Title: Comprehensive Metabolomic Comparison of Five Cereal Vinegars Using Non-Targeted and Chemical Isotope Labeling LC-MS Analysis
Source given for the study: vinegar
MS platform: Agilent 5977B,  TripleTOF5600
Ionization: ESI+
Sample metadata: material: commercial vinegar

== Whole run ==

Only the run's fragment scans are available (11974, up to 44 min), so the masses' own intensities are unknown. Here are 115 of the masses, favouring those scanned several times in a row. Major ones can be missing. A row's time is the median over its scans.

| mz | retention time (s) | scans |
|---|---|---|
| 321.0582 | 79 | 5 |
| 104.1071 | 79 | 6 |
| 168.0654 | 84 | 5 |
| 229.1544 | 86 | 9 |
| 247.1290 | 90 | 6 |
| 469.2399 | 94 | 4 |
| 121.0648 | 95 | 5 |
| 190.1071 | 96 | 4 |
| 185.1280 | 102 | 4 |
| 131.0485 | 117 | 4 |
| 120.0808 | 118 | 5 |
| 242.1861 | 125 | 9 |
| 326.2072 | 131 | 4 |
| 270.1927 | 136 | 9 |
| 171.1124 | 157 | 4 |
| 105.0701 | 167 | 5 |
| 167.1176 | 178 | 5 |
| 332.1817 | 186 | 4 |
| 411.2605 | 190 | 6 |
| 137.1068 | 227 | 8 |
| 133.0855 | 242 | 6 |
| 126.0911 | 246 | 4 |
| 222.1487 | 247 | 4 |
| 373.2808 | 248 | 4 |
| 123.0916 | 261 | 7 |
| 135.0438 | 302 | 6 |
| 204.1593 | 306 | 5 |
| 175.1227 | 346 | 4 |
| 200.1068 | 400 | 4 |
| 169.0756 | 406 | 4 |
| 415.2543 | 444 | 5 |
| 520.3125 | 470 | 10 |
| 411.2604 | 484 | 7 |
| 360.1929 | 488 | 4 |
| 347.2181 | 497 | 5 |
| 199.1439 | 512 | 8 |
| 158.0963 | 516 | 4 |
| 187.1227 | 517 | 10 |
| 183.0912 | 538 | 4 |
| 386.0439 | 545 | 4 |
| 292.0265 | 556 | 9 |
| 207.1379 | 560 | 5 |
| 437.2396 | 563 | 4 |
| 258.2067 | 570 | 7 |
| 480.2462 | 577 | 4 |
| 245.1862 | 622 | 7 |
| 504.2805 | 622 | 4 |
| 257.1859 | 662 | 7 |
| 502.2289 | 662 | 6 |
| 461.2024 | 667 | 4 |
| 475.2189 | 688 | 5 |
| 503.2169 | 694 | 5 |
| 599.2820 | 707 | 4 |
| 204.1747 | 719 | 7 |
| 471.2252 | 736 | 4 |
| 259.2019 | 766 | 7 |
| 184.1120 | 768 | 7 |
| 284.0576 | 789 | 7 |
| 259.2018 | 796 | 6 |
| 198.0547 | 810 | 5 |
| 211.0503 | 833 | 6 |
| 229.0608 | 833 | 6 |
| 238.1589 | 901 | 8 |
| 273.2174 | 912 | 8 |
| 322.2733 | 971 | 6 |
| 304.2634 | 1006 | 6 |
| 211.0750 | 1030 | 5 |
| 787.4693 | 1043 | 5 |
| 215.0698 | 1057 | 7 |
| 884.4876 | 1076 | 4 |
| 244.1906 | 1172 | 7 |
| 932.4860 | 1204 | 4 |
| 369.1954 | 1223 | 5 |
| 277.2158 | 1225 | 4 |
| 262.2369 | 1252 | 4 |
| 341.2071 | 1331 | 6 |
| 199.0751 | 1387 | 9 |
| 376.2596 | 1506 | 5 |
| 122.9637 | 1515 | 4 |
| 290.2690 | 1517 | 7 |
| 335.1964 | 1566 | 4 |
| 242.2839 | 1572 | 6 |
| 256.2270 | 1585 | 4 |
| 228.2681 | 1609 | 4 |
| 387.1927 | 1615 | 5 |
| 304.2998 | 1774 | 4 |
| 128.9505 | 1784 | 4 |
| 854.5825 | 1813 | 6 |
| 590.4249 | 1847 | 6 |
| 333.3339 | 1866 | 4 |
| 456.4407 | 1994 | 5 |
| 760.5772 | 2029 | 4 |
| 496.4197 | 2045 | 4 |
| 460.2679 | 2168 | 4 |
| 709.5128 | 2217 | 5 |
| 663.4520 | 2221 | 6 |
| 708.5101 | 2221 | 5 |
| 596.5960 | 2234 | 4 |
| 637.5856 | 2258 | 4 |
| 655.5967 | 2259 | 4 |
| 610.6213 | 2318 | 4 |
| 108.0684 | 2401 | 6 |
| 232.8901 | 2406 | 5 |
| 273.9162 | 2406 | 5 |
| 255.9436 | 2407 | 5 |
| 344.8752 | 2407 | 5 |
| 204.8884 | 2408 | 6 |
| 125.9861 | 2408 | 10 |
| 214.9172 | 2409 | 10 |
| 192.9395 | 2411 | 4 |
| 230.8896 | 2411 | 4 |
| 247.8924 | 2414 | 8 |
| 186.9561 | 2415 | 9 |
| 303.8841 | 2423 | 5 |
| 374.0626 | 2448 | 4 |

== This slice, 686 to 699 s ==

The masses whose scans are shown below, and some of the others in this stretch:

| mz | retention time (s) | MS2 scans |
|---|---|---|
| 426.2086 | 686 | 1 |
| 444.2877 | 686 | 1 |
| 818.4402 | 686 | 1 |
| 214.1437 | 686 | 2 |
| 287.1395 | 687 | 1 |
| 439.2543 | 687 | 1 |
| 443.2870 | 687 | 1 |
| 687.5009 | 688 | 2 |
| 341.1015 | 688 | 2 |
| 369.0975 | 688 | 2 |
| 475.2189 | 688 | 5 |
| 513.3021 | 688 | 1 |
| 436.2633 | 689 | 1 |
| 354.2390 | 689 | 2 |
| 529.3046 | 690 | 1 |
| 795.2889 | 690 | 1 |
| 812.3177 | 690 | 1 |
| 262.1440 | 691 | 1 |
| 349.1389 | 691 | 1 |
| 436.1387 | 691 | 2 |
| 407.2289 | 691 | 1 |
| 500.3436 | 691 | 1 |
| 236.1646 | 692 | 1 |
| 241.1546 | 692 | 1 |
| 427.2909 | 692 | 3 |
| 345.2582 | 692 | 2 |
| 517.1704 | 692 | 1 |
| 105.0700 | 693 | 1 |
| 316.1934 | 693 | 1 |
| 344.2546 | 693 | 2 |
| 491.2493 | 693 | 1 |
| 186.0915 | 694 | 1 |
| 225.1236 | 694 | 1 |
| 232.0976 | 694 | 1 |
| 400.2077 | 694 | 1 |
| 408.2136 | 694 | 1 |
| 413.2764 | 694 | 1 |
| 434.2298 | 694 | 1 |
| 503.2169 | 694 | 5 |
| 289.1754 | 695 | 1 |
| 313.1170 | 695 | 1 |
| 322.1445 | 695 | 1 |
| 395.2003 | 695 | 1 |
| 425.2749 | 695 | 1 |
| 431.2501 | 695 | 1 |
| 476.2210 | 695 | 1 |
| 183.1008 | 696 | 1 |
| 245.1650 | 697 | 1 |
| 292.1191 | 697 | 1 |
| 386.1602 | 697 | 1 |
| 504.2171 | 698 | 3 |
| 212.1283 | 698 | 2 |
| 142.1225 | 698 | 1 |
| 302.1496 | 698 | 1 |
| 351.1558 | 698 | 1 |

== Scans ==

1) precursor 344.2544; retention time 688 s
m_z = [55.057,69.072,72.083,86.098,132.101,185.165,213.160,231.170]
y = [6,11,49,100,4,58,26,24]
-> Likely formula C17H33N3O4 ([M+H]+, ion C17H34N3O4+). Confidence 0.98.
Fragment ions:
- 86.098 C5H12N+
- 132.101 C6H14NO2+
- 185.165 C10H21N2O+ (C7H13NO3 lost)
- 213.160 C11H21N2O2+ (C6H13NO2 lost)
- 231.170 C11H23N2O3+ (C6H11NO lost)
Structure candidates for C17H33N3O4 [M+H]+, most likely first:
- Val-Ile-Ile, CCC(C)C(NC(=O)C(NC(=O)C(N)C(C)C)C(C)CC)C(=O)O 0.06
- Val-Ile-Leu, CCC(C)C(NC(=O)C(N)C(C)C)C(=O)NC(CC(C)C)C(=O)O 0.04
- Val-Leu-Ile, CCC(C)C(NC(=O)C(CC(C)C)NC(=O)C(N)C(C)C)C(=O)O 0.03
- something else 0.87

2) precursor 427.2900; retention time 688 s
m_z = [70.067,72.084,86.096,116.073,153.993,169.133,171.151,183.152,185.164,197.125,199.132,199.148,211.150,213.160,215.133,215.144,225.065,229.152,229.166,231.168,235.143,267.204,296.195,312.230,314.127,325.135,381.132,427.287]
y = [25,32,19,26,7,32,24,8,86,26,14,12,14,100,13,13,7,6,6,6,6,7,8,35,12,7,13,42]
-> Likely formula C21H38N4O5 ([M+H]+, ion C21H39N4O5+). Confidence 0.96.
Fragment ions:
- 86.096 C5H12N+
- 169.133 C9H17N2O+
- 185.164 C10H21N2O+
- 197.125 C5H17N4O4+
- 199.132 C11H19O3+
- 199.148 C15H19+
- 213.160 C11H21N2O2+
- 215.144 C15H19O+
- 225.065 C13H9N2O2+
- 229.166 C10H21N4O2+ (C11H18O3 lost)
- 267.204 C10H27N4O4+ (C11H12O lost)
- 296.195 C15H26N3O3+ (C6H13NO2 lost)
- 427.287 precursor
Structure candidates for C21H38N4O5 [M+H]+, most likely first:
- CC(C)CC(NC(=O)C(N)C(C)C)C(=O)NC(C(=O)N1CCCC1C(=O)O)C(C)C (in silico) 0.09
- CCC(C)C(NC(=O)C(N)C(C)C)C(=O)NC(C(=O)N1CCCC1C(=O)O)C(C)C (in silico) 0.03
- something else 0.88

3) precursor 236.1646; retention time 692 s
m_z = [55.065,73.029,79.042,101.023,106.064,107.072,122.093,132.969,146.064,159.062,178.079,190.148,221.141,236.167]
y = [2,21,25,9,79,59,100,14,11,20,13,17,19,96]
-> Likely formula C14H21NO2 ([M+H]+, ion C14H22NO2+).

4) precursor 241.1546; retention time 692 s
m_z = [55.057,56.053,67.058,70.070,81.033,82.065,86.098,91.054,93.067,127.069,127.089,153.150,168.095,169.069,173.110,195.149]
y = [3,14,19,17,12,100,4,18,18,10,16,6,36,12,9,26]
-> Ion formula C12H21N2O3+; adduct and structure open. Confidence 0.91.
Fragment ions:
- 81.033 C5H5O+ (C7H16N2O2 lost)
- 82.065 C5H8N+ (C7H13NO3 lost)
- 91.054 C7H7+ (C5H14N2O3 lost)
- 195.149 C11H19N2O+ (CH2O2 lost)

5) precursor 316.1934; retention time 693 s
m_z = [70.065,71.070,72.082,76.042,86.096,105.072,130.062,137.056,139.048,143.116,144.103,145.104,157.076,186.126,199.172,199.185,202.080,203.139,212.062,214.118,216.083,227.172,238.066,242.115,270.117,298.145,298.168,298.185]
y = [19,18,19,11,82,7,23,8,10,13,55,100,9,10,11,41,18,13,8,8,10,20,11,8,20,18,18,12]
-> Ion formula probably C15H27N2O5+. What was isolated is the M+1 isotope of that ion.

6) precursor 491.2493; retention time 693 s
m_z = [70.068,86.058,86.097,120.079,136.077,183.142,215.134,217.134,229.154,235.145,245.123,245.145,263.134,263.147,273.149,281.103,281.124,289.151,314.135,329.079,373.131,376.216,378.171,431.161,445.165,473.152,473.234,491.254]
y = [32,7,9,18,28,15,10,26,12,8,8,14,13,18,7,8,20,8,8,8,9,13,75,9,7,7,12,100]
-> Ion formula probably C24H35N4O7+. Confidence 0.63.
Fragment ions:
- 86.097 C5H12N+
- 217.134 C13H17N2O+
- 229.154 C11H21N2O3+
- 235.145 C13H19N2O2+
- 245.123 C9H17N4O4+
- 263.134 C9H19N4O5+
- 273.149 C17H21O3+
- 281.103 C14H17O6+
- 281.124 C12H17N4O4+
- 289.151 C11H21N4O5+
- 314.135 C13H20N3O6+ (C11H15NO lost)
- 373.131 C20H21O7+ (C4H14N4 lost)
- 378.171 C23H24NO4+
- 491.254 precursor
Structure candidates for C24H34N4O7 [M+H]+, most likely first:
- CCC(C)C(NC(=O)C(N)CC(=O)O)C(=O)N1CCCC1C(=O)NC(Cc1ccccc1)C(=O)O 0.06
- CCC(C)C(N)C(=O)N1CCCC1C(=O)NC(Cc1ccccc1)C(=O)NC(CC(=O)O)C(=O)O (in silico) 0.05
- CC(C)CC(N)C(=O)N1CCCC1C(=O)NC(Cc1ccccc1)C(=O)NC(CC(=O)O)C(=O)O (in silico) 0.03
- something else 0.86

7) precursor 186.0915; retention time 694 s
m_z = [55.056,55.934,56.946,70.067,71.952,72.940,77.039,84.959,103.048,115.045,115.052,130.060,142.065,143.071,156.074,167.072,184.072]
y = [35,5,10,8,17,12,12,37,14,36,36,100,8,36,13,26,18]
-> Ion formula C12H12NO+; adduct and structure open. May be an in-source fragment. Much of the strong signal is not assigned to this ion.

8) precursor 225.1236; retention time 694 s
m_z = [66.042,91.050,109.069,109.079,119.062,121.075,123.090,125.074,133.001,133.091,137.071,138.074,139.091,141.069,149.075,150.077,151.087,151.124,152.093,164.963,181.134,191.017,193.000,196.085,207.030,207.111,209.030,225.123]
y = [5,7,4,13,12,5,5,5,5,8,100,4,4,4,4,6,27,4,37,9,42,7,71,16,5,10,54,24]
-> Likely formula C11H16N2O3 ([M+H]+, ion C11H17N2O3+).

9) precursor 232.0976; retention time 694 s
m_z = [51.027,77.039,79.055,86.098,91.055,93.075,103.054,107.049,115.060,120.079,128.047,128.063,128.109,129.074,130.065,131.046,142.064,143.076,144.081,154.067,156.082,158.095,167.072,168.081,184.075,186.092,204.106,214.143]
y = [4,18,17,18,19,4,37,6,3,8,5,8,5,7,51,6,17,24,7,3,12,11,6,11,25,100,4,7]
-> Likely formula C13H13NO3 ([M+H]+, ion C13H14NO3+). Confidence 0.89. Class: Carboxylic acids and derivatives.
Fragment ions:
- 77.039 C6H5+ (C7H9NO3 lost)
- 79.055 C6H7+ (C7H7NO3 lost)
- 91.055 C7H7+ (C6H7NO3 lost)
- 103.054 C8H7+ (C5H7NO3 lost)
- 107.049 C7H7O+ (C6H7NO2 lost)
- 130.065 C9H8N+ (C4H6O3 lost)
- 142.064 C10H8N+ (C3H6O3 lost)
- 156.082 C11H10N+ (C2H4O3 lost)
- 167.072 C9H11O3+ (C4H3N lost)
- 168.081 C12H10N+ (CH2O2 + H2O lost)
- 184.075 C12H10NO+ (CH4O2 lost)
- 186.092 C12H12NO+ (CH2O2 lost)
Structure candidates for C13H13NO3 [M+H]+, most likely first:
- 2-(furan-2-ylamino)-3-phenylpropanoic acid, O=C(O)C(Cc1ccccc1)Nc1ccco1 0.14
- O=C(O)C(Cc1ccccc1)N1CC=CC1=O (in silico) 0.14
- 2-(but-3-ynoylamino)-3-phenylpropanoic acid, C#CCC(=O)NC(Cc1ccccc1)C(=O)O 0.03
- something else 0.69

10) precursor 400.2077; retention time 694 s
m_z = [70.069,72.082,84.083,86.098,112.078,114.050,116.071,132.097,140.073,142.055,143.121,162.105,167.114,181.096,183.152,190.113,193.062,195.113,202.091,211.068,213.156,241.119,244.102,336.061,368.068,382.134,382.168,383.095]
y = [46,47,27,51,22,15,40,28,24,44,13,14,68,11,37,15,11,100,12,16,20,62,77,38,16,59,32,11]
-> By mass alone: 116.071 C5H10NO2+, 72.082 C4H10N+.

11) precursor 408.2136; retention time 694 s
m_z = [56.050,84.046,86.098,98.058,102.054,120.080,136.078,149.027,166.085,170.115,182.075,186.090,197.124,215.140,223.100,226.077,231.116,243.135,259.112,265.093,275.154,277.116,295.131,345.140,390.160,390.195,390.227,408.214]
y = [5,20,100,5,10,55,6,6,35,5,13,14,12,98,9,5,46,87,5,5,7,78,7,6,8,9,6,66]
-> Ion formula C20H30N3O6+; adduct and structure open. Confidence 1.00.
Fragment ions:
- 56.050 C3H6N+
- 102.054 C4H8NO2+
- 120.080 C8H10N+
- 186.090 C12H12NO+
- 215.140 C10H19N2O3+ (C10H11NO3 lost)
- 231.116 C18H15+
- 243.135 C11H19N2O4+ (C9H11NO2 lost)
- 259.112 C19H15O+
- 275.154 C19H19N2+
- 295.131 C14H19N2O5+ (C6H11NO lost)
- 408.214 precursor

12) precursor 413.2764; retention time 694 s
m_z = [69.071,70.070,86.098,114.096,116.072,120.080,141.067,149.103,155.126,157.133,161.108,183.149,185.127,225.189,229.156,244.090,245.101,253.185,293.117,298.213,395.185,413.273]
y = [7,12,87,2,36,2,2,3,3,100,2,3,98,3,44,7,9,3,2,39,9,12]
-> [M+H]+ of C20H36N4O5; a weak lead is CCC(C)C(N)C(=O)NC(CC(C)C)C(=O)NC(C)C(=O)N1CCCC1C(=O)O or something close to it. Confidence 0.52. Class: Polypeptides.
Fragment ions:
- 69.071 C5H9+
- 116.072 C5H10NO2+
- 157.133 C8H17N2O+
- 229.156 C11H21N2O3+ (C9H16N2O2 lost)
- 298.213 C15H28N3O3+ (C5H9NO2 lost)
- 413.273 precursor

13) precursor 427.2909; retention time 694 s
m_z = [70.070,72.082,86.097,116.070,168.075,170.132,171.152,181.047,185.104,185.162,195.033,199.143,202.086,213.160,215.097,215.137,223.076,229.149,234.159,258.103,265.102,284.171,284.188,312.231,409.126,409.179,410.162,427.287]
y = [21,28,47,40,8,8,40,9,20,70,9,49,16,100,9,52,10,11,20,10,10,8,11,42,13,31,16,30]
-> Ion formula probably C21H39N4O5+. Confidence 0.68.
Fragment ions:
- 72.082 C4H10N+
- 86.097 C5H12N+
- 185.104 C7H13N4O2+
- 199.143 C10H19N2O2+
- 202.086 C12H12NO2+
- 213.160 C11H21N2O2+
- 223.076 C15H11O2+
- 234.159 C13H20N3O+ (C8H19NO4 lost)
- 284.188 C18H24N2O+•

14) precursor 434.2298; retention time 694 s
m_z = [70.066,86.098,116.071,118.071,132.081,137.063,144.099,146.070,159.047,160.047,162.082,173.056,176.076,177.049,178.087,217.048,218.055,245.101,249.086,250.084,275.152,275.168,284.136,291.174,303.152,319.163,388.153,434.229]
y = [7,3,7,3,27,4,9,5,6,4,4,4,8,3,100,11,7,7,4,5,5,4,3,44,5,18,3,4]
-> By mass alone: 132.081 C9H10N+, 116.071 C5H10NO2+, 70.066 C4H8N+.

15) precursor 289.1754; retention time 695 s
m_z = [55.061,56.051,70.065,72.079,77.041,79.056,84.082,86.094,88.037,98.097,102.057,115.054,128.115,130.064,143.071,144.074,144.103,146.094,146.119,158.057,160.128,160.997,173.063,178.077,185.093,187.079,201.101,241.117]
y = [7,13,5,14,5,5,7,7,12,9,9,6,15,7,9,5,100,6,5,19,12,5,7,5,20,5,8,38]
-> Likely formula C13H24N2O5 ([M+H]+, ion C13H25N2O5+). Confidence 0.70. Class: Carboxylic acids and derivatives.
Fragment ions:
- 70.065 C4H8N+
- 98.097 C6H12N+ (C7H13NO5 lost)
- 115.054 C9H7+
- 143.071 C7H11O3+ (C6H14N2O2 lost)
- 144.103 C7H14NO2+ (C6H11NO3 lost)
- 146.119 C7H16NO2+ (C6H9NO3 lost)
- 185.093 C8H13N2O3+ (C5H12O2 lost)
- 201.101 C12H13N2O+
- 241.117 C11H17N2O4+

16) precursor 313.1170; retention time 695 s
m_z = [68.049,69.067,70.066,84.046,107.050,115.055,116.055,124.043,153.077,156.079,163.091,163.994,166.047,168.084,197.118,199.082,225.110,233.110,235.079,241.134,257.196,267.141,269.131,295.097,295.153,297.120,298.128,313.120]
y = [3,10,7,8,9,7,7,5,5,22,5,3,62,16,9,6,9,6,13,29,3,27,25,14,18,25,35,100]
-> By mass alone: 115.055 C9H7+, 107.050 C7H7O+, 84.046 C4H6NO+, 70.066 C4H8N+, 68.049 C4H6N+.

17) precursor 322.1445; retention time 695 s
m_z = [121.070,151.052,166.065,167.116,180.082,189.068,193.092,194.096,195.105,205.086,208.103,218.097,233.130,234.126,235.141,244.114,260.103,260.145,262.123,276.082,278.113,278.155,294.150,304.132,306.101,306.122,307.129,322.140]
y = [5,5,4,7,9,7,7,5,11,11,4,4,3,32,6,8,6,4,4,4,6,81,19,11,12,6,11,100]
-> Ranked ion formulas (unconfirmed): C20H20NO3+ 0.91. The first would be C20H19NO3 as [M+H]+. If C20H20NO3+: fragment formulas: 304.132 C20H18NO2+, 294.150 C19H20NO2+, 278.155 C19H20NO+, 262.123 C18H16NO+, 260.145 C19H18N+, 244.114 C18H14N+, 218.097 C16H12N+, 205.086 C12H13O3+, 194.096 C14H12N+, 180.082 C13H10N+, 166.065 C12H8N+. Neutral losses: CO to 294.150, CO2 to 278.155.

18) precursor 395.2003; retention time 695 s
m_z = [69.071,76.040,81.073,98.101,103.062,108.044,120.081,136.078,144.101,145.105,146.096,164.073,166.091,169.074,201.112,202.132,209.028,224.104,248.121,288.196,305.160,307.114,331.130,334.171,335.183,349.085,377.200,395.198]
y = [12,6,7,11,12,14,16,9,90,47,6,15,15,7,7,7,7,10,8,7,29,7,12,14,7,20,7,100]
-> Ion formula probably C19H28N3O6+. What was isolated is the M+1 isotope of that ion.

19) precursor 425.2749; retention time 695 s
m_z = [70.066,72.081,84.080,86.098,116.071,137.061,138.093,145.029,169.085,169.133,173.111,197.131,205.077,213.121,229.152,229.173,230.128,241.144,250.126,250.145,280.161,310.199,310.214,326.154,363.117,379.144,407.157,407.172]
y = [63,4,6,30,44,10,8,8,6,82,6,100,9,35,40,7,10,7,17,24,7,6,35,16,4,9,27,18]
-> Likely formula C21H36N4O5 ([M+H]+, ion C21H37N4O5+). Confidence 0.94. Class: Polypeptides.
Fragment ions:
- 70.066 C4H8N+
- 84.080 C5H10N+
- 116.071 C5H10NO2+
- 145.029 C9H5O2+
- 169.085 C9H13O3+
- 169.133 C9H17N2O+
- 205.077 C14H9N2+
- 213.121 C5H17N4O5+
- 230.128 C13H16N3O+
- 241.144 C13H21O4+ (C8H16N4O lost)
- 250.145 C14H20NO3+ (C7H17N3O2 lost)
- 310.214 C16H28N3O3+ (C5H9NO2 lost)

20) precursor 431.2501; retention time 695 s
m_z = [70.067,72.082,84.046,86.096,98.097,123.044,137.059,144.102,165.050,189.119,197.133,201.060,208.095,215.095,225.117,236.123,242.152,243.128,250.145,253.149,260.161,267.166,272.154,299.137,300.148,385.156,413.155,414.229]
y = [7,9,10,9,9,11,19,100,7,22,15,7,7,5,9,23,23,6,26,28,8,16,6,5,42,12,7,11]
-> By mass alone: 98.097 C6H12N+, 86.096 C5H12N+, 72.082 C4H10N+.

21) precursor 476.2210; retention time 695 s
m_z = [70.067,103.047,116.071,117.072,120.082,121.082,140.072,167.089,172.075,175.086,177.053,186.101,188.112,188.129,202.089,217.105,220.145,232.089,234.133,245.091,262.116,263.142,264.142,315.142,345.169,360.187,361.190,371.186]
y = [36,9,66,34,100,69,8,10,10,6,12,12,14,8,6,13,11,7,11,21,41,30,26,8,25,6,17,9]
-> Ion formula probably C23H31N4O7+. What was isolated is the M+1 isotope of that ion. Confidence 0.86.

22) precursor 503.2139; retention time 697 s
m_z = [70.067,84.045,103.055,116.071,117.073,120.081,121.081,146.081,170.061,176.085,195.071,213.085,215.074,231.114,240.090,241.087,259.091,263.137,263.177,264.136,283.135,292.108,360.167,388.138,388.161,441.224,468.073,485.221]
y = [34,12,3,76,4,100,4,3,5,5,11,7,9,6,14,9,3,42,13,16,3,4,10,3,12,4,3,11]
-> Likely formula C24H30N4O8 ([M+H]+, ion C24H31N4O8+). Confidence 0.94. Class: Polypeptides.
Fragment ions:
- 84.045 C4H6NO+
- 116.071 C5H10NO2+
- 120.081 C8H10N+
- 170.061 C11H8NO+
- 231.114 C13H15N2O2+
- 240.090 C14H12N2O2+•
- 241.087 C15H13O3+
- 263.177 C15H23N2O2+
- 264.136 C13H18N3O3+
- 360.167 C16H26NO8+ (C8H5N3 lost)
Structure candidates, most likely first:
- O=C(O)CCC(NC(=O)C1CCC(=O)N1)C(=O)NC(Cc1ccccc1)C(=O)N1CCCC1C(=O)O as [M+H]+ (in silico) 0.14
- NC(CCC(=O)O)C(=O)NC(CCC(=O)O)C(=O)NC(Cc1ccccc1)C(=O)N1CCCC1C(=O)O as [M+H-H2O]+ (in silico) 0.04
- something else 0.82

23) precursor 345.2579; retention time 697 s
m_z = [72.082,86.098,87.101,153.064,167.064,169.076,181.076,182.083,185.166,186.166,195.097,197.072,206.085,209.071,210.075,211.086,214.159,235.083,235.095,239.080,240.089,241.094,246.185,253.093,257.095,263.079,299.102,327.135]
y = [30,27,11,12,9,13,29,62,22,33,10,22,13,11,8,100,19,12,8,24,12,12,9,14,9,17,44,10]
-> By mass alone: 86.098 C5H12N+, 72.082 C4H10N+. Possible markers: 86.098 (leucine or isoleucine immonium).

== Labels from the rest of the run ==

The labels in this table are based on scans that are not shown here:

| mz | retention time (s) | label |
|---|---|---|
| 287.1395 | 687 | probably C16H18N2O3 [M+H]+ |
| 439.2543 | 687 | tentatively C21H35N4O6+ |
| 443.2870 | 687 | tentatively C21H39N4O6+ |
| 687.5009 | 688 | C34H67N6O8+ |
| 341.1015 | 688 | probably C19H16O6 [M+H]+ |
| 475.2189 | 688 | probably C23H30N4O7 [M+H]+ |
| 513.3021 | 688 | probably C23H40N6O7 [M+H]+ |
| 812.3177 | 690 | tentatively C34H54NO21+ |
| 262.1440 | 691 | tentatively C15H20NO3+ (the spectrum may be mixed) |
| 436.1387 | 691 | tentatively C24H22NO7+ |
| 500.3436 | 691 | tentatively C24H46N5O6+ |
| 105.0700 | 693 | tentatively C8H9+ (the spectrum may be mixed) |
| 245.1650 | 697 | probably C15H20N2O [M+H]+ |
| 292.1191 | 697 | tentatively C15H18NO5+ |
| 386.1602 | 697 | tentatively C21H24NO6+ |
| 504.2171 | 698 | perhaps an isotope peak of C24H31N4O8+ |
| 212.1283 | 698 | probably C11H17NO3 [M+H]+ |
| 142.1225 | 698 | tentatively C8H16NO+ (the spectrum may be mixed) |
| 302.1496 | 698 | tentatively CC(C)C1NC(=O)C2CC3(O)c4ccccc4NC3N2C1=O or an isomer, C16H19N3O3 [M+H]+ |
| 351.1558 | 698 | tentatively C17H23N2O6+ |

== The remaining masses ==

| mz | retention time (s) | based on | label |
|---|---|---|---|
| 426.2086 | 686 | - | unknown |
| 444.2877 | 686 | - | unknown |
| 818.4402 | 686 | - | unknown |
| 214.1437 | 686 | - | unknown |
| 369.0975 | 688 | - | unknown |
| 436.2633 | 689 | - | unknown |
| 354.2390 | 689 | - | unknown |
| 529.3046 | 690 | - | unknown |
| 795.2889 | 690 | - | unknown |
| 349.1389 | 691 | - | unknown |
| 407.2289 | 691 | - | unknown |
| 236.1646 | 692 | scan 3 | probably C14H21NO2 [M+H]+ |
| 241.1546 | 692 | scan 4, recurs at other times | C12H21N2O3+ (perhaps background, or a peak's tail) |
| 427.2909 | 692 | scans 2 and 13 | probably C21H38N4O5 [M+H]+ |
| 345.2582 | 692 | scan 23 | unknown |
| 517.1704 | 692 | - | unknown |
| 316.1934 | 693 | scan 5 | perhaps an isotope peak of C15H27N2O5+ |
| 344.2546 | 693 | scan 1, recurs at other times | probably C17H33N3O4 [M+H]+ (perhaps background, or a peak's tail) |
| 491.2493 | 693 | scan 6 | tentatively C24H35N4O7+ |
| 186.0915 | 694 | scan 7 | probably C12H12NO+ (the spectrum may be mixed) |
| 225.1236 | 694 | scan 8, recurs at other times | probably C11H16N2O3 [M+H]+ (perhaps background, or a peak's tail) |
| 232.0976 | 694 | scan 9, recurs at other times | probably C13H13NO3 [M+H]+ (perhaps background, or a peak's tail) |
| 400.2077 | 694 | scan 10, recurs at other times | unknown (perhaps background, or a peak's tail) |
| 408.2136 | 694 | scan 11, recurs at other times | C20H30N3O6+ (perhaps background, or a peak's tail) |
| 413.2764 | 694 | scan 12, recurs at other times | tentatively CCC(C)C(N)C(=O)NC(CC(C)C)C(=O)NC(C)C(=O)N1CCCC1C(=O)O or an isomer, C20H36N4O5 [M+H]+ (perhaps background, or a peak's tail) |
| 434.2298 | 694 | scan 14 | unknown |
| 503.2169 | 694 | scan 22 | probably C24H30N4O8 [M+H]+ |
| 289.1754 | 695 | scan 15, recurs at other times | probably C13H24N2O5 [M+H]+ (perhaps background, or a peak's tail) |
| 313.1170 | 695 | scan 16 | unknown |
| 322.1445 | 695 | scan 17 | unknown |
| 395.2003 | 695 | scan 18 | perhaps an isotope peak of C19H28N3O6+ |
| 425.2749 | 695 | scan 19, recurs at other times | probably C21H36N4O5 [M+H]+ (perhaps background, or a peak's tail) |
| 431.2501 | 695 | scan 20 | unknown |
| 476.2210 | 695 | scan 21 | perhaps an isotope peak of C23H31N4O7+ |
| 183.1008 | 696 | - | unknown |